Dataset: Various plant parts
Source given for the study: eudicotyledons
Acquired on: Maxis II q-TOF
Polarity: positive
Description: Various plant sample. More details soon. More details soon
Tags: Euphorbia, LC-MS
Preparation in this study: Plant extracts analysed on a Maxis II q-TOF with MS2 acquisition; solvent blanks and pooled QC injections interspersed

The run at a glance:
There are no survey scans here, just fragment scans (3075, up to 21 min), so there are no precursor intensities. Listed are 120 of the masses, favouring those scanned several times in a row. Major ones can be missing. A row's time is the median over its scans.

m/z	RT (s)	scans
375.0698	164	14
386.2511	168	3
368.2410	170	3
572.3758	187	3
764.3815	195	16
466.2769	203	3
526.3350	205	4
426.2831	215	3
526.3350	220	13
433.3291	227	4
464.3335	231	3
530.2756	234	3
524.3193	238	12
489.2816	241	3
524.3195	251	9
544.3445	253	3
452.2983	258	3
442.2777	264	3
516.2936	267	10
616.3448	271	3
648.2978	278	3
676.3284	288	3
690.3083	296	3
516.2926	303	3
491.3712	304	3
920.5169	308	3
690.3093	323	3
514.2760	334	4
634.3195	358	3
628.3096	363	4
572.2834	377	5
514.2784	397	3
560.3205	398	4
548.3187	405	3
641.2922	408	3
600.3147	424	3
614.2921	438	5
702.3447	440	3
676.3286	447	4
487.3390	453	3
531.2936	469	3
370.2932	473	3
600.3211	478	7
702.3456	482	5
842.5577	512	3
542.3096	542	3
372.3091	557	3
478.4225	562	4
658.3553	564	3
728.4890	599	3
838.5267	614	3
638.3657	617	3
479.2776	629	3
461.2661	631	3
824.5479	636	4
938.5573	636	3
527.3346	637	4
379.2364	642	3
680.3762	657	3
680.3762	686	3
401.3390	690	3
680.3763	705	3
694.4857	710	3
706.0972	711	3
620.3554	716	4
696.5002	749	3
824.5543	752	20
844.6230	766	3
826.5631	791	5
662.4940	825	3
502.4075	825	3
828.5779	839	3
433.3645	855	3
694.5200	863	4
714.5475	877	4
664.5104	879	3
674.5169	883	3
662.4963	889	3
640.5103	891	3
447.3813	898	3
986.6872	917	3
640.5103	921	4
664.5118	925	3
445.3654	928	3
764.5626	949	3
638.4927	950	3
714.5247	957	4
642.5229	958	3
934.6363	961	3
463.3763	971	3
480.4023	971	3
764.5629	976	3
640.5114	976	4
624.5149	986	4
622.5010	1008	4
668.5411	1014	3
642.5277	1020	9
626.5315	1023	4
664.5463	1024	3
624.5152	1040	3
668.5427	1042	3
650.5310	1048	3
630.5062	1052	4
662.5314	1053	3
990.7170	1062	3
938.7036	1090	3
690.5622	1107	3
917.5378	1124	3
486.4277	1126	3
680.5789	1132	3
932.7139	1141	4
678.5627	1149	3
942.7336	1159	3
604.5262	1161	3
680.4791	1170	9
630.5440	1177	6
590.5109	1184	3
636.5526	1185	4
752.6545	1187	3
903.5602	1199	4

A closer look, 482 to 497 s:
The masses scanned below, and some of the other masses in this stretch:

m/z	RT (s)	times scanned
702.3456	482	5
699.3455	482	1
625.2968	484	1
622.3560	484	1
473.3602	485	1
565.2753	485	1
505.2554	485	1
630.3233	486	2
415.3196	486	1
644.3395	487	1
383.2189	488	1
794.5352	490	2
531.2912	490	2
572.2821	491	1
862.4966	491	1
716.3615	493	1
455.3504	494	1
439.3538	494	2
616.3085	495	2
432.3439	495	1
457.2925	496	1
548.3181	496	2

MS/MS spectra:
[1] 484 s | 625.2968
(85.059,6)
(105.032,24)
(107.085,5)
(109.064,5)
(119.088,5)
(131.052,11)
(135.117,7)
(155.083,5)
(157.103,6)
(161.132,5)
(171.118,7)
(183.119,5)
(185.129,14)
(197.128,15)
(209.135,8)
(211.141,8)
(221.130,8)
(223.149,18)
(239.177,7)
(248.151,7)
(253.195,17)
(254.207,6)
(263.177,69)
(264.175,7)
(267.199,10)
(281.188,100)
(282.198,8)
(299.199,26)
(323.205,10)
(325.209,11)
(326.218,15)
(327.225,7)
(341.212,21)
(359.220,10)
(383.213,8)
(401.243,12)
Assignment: Likely formula C35H44O10 ([M+H]+, ion C35H45O10+). Confidence 0.72. Class: Prenol lipids.
Assigned peaks: 105.032 = C7H5O+; 107.085 = C8H11+; 109.064 = C7H9O+; 253.195 = C19H25+; 263.177 = C20H23+; 281.188 = C20H25O+; 299.199 = C20H27O2+; 323.205 = C15H31O7+; 341.212 = C22H29O3+; 359.220 = C22H31O4+

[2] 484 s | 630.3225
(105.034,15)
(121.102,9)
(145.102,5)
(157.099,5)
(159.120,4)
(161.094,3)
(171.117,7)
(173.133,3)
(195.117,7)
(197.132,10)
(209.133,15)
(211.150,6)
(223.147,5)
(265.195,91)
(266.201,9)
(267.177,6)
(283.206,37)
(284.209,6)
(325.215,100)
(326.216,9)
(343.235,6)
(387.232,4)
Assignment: Fragments with one fitting formula: 171.117 C13H15+. Ranked ion formulas (unconfirmed): C29H53NNaO10S+, score 0.10.

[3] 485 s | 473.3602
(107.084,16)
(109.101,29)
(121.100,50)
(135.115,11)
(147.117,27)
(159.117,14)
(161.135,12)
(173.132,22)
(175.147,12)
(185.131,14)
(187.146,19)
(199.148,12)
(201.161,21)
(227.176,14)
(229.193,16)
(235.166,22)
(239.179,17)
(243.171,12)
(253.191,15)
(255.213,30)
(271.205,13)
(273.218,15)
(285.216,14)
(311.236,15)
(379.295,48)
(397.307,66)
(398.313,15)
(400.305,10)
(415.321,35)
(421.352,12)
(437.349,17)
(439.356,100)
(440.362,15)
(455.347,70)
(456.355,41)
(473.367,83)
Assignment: Fragments with one fitting formula: 173.132 C13H17+, 109.101 C8H13+.

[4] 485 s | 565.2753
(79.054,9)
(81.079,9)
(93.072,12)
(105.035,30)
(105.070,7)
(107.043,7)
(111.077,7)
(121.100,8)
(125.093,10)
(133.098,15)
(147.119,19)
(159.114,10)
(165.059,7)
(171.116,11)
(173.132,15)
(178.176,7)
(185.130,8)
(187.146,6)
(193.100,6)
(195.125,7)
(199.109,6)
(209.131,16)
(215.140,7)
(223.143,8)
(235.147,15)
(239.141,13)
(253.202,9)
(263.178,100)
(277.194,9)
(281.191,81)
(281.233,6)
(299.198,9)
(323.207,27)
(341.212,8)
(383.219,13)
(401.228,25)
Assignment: Ion formula probably C33H41O8+. Confidence 0.88. Class: Prenol lipids.
Assigned peaks: 79.054 = C6H7+; 105.070 = C8H9+; 171.116 = C13H15+; 173.132 = C13H17+; 193.100 = C15H13+; 209.131 = C16H17+; 235.147 = C18H19+; 263.178 = C20H23+; 277.194 = C21H25+; 299.198 = C20H27O2+; 323.207 = C15H31O7+; 341.212 = C22H29O3+; 383.219 = C24H31O4+; 401.228 = C31H29+

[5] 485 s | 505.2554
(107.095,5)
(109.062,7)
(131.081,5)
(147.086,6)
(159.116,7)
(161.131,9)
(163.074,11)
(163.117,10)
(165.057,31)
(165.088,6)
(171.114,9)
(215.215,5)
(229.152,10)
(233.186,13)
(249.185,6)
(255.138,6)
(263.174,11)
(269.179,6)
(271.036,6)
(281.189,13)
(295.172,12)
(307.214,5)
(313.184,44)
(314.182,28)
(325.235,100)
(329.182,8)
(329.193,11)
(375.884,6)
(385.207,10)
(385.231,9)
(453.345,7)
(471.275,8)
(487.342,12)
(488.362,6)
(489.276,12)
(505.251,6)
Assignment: Fragments with one fitting formula: 131.081 C5H11N2O2+.

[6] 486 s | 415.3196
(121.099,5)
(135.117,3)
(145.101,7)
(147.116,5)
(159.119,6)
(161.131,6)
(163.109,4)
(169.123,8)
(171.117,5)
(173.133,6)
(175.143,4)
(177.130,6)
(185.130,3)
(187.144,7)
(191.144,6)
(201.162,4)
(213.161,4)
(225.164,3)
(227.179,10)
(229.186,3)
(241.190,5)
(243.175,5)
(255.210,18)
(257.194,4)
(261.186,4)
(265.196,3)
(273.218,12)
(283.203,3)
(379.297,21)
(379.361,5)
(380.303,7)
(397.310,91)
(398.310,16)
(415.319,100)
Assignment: Likely formula C27H42O3 ([M+H]+, ion C27H43O3+). Confidence 0.71.
Assigned peaks: 171.117 = C13H15+; 173.133 = C13H17+; 191.144 = C13H19O+; 227.179 = C17H23+; 255.210 = C19H27+; 261.186 = C17H25O2+; 379.297 = C27H39O+ (loss of 2 H2O); 397.310 = C27H41O2+ (loss of H2O); 415.319 = C27H43O3+ precursor

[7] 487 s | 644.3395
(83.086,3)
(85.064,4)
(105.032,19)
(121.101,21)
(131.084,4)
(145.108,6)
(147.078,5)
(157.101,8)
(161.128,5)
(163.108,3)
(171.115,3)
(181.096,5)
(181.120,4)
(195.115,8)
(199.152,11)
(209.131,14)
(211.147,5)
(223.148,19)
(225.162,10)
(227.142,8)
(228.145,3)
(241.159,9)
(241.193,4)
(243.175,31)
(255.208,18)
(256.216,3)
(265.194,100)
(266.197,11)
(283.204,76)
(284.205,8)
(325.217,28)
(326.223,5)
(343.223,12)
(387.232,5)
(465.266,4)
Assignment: Likely formula C35H46O10 ([M+NH4]+, ion C35H50NO10+). Confidence 0.88.
Assigned peaks: 105.032 = C7H5O+; 157.101 = C12H13+; 195.115 = C15H15+; 209.131 = C16H17+; 211.147 = C16H19+; 223.148 = C17H19+; 225.162 = C17H21+; 227.142 = C16H19O+; 241.159 = C17H21O+; 241.193 = C18H25+; 265.194 = C20H25+; 283.204 = C20H27O+; 325.217 = C22H29O2+; 387.232 = C27H31O2+

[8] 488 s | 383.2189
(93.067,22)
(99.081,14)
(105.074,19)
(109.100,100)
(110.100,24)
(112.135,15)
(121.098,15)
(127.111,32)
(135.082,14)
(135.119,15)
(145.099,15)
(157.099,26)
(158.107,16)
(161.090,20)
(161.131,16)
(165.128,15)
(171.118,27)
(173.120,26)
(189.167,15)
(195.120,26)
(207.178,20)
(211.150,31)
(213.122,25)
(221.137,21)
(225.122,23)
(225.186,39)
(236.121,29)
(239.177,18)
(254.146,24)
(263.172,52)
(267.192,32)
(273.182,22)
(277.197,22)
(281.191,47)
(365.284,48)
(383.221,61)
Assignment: Ion formula probably C24H31O4+. Much of the strong signal is not assigned to this ion.

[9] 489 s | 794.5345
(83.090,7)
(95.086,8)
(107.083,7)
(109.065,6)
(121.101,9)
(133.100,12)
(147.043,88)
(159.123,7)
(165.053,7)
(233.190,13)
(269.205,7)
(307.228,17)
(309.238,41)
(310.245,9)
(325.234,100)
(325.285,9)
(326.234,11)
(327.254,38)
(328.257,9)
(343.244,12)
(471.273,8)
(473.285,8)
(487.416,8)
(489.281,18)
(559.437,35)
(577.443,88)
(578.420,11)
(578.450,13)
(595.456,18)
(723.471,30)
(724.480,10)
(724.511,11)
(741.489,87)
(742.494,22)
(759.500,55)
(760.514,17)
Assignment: Neutral losses: H2O + NH3 to 759.500. Fragments with one fitting formula: 109.065 C7H9O+, 95.086 C7H11+.

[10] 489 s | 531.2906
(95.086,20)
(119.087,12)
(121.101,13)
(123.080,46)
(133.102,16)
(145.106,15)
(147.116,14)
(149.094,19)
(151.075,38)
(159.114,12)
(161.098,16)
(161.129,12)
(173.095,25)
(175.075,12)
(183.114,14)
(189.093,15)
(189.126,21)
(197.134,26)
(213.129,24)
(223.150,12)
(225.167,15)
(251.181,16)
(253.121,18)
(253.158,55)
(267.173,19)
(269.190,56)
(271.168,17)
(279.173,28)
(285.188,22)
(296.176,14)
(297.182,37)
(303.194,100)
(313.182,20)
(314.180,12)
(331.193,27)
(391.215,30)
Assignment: Ion formula probably C30H43O8+. Confidence 0.54.
Assigned peaks: 123.080 = C8H11O+; 151.075 = C9H11O2+; 173.095 = C12H13O+; 175.075 = C11H11O2+; 189.126 = C13H17O+; 253.121 = C17H17O2+; 253.158 = C18H21O+; 267.173 = C19H23O+; 269.190 = C19H25O+; 271.168 = C18H23O2+; 279.173 = C20H23O+; 296.176 = C20H24O2+•; 303.194 = C19H27O3+

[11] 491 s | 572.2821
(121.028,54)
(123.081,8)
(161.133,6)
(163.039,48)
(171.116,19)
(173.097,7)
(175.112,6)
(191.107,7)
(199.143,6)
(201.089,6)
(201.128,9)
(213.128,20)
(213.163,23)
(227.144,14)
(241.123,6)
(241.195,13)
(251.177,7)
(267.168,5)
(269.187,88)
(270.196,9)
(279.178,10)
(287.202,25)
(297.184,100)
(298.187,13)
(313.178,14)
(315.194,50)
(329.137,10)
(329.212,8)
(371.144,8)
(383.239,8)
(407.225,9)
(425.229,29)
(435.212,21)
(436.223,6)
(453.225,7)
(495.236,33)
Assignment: Likely formula C31H38O9 ([M+NH4]+, ion C31H42NO9+). Confidence 0.78.
Assigned peaks: 121.028 = C7H5O2+; 123.081 = C8H11O+; 163.039 = C9H7O3+; 171.116 = C13H15+; 175.112 = C12H15O+; 201.089 = C13H13O2+; 201.128 = C14H17O+; 213.163 = C16H21+; 227.144 = C16H19O+; 241.123 = C16H17O2+; 241.195 = C18H25+; 279.178 = C13H27O6+; 297.184 = C20H25O2+; 313.178 = C20H25O3+; 315.194 = C20H27O3+; 329.137 = C19H21O5+; 407.225 = C19H35O9+; 425.229 = C26H33O5+; 453.225 = C27H33O6+; 495.236 = C29H35O7+ (loss of C2H7NO2)

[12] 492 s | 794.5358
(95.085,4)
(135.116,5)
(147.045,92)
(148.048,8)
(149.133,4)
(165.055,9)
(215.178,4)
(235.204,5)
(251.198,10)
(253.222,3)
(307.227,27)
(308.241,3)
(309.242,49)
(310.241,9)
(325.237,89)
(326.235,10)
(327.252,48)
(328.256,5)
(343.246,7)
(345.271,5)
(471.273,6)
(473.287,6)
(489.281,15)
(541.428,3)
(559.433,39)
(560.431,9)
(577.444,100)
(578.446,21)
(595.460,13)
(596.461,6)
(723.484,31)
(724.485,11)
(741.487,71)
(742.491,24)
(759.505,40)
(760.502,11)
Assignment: Neutral losses: H2O + NH3 to 759.505.

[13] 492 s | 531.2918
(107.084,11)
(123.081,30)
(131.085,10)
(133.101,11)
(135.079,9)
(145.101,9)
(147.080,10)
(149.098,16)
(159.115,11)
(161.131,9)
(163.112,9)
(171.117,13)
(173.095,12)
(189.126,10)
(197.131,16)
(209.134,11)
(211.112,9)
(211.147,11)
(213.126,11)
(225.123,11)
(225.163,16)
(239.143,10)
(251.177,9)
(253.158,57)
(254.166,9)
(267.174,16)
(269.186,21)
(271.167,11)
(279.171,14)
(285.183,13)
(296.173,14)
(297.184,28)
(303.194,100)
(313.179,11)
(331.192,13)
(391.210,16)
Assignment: Ion formula probably C30H43O8+. Confidence 0.54.
Assigned peaks: 123.081 = C8H11O+; 131.085 = C10H11+; 147.080 = C10H11O+; 163.112 = C11H15O+; 171.117 = C13H15+; 173.095 = C12H13O+; 189.126 = C13H17O+; 197.131 = C15H17+; 211.112 = C15H15O+; 211.147 = C16H19+; 213.126 = C15H17O+; 225.163 = C17H21+; 239.143 = C17H19O+; 253.158 = C18H21O+; 267.174 = C19H23O+; 271.167 = C18H23O2+; 285.183 = C19H25O2+; 297.184 = C20H25O2+; 303.194 = C19H27O3+; 313.179 = C20H25O3+; 391.210 = C22H31O6+

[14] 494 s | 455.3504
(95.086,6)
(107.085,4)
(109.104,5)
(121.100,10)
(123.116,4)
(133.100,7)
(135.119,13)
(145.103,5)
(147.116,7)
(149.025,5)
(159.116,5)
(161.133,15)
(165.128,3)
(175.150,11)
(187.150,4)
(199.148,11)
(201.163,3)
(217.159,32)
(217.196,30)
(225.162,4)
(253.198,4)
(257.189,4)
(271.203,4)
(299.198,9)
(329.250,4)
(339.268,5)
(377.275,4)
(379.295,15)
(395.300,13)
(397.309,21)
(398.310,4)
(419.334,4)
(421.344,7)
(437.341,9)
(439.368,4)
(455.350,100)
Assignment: Composition C30H47O3+; not identified further. Confidence 1.00.
Assigned peaks: 95.086 = C7H11+; 107.085 = C8H11+; 123.116 = C9H15+; 165.128 = C11H17O+; 199.148 = C15H19+; 201.163 = C15H21+; 217.159 = C15H21O+; 217.196 = C16H25+; 225.162 = C17H21+; 257.189 = C18H25O+; 299.198 = C20H27O2+; 339.268 = C24H35O+; 397.309 = C27H41O2+ (loss of C3H6O); 437.341 = C30H45O2+ (loss of H2O); 455.350 = C30H47O3+ precursor

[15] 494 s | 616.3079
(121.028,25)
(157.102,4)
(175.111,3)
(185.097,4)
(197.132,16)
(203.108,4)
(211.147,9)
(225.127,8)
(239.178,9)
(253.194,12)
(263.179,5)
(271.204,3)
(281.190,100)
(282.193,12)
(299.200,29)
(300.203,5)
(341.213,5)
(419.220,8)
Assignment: Likely formula C33H42O10 ([M+NH4]+, ion C33H46NO10+). Confidence 0.99.
Assigned peaks: 121.028 = C7H5O2+; 197.132 = C15H17+; 211.147 = C16H19+; 225.127 = C16H17O+; 239.178 = C18H23+; 253.194 = C19H25+; 263.179 = C20H23+; 281.190 = C20H25O+; 299.200 = C20H27O2+; 419.220 = C27H31O4+

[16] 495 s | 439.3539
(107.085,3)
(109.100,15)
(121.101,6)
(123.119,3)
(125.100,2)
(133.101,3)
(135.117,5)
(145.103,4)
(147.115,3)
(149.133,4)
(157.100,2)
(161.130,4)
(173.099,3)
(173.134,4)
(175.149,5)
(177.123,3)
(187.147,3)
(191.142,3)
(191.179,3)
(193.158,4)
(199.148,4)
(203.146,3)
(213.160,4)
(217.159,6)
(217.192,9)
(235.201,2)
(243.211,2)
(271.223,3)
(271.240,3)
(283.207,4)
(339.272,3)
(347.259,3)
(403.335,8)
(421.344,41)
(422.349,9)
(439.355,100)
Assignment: Composition C30H47O2+; not identified further. Confidence 1.00.
Assigned peaks: 107.085 = C8H11+; 109.100 = C8H13+; 149.133 = C11H17+; 157.100 = C12H13+; 187.147 = C14H19+; 191.142 = C13H19O+; 191.179 = C14H23+; 193.158 = C13H21O+; 199.148 = C15H19+; 217.159 = C15H21O+; 243.211 = C18H27+; 271.240 = C20H31+; 283.207 = C20H27O+; 403.335 = C30H43+ (loss of 2 H2O); 421.344 = C30H45O+ (loss of H2O); 439.355 = C30H47O2+ precursor

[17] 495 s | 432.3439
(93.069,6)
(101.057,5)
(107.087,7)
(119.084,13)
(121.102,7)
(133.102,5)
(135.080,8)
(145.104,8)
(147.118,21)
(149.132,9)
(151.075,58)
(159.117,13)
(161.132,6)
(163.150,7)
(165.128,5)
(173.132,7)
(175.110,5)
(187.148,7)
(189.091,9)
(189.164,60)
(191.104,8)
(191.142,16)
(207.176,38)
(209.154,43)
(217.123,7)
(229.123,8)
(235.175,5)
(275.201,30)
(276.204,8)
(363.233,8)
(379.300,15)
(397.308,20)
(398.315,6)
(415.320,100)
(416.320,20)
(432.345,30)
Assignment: Composition C27H46NO3+; not identified further. Confidence 1.00.
Assigned peaks: 93.069 = C7H9+; 119.084 = C9H11+; 135.080 = C9H11O+; 149.132 = C11H17+; 151.075 = C9H11O2+; 173.132 = C13H17+; 187.148 = C14H19+; 189.091 = C12H13O2+; 189.164 = C14H21+; 191.142 = C13H19O+; 209.154 = C13H21O2+; 229.123 = C15H17O2+; 275.201 = C18H27O2+; 379.300 = C27H39O+ (loss of 2 H2O + NH3); 397.308 = C27H41O2+ (loss of H2O + NH3); 415.320 = C27H43O3+ (loss of NH3); 432.345 = C27H46NO3+ precursor

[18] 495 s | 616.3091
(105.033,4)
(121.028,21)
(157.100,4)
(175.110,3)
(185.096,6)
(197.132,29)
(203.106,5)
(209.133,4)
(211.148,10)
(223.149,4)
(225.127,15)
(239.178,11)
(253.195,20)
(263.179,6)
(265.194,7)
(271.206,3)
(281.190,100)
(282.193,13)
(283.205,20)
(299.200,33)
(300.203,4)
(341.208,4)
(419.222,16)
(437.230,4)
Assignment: Likely formula C33H42O10 ([M+NH4]+, ion C33H46NO10+). Confidence 0.99.
Assigned peaks: 121.028 = C7H5O2+; 157.100 = C12H13+; 185.096 = C13H13O+; 197.132 = C15H17+; 203.106 = C13H15O2+; 209.133 = C16H17+; 211.148 = C16H19+; 225.127 = C16H17O+; 239.178 = C18H23+; 253.195 = C19H25+; 263.179 = C20H23+; 265.194 = C20H25+; 281.190 = C20H25O+; 283.205 = C20H27O+; 299.200 = C20H27O2+; 419.222 = C27H31O4+

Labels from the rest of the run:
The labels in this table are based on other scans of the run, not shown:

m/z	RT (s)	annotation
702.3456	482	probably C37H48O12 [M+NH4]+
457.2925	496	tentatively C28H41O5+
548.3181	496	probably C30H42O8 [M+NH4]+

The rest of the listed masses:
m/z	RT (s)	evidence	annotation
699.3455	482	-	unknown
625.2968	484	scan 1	probably C35H44O10 [M+H]+
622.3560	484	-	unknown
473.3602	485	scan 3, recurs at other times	unknown (perhaps background, or a peak's tail)
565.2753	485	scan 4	tentatively C33H41O8+
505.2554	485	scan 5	unknown
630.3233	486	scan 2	unknown
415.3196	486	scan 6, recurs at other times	probably C27H42O3 [M+H]+ (perhaps background, or a peak's tail)
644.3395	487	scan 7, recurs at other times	probably C35H46O10 [M+NH4]+ (perhaps background, or a peak's tail)
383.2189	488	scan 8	tentatively C24H31O4+ (the spectrum may be mixed)
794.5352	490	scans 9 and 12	unknown
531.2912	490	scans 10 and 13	tentatively C30H43O8+
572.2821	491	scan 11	probably C31H38O9 [M+NH4]+
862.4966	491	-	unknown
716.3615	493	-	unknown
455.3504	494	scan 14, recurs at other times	C30H47O3+ (perhaps background, or a peak's tail)
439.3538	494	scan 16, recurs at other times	C30H47O2+ (perhaps background, or a peak's tail)
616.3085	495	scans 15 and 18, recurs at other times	probably C33H42O10 [M+NH4]+ (perhaps background, or a peak's tail)
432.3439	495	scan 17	C27H46NO3+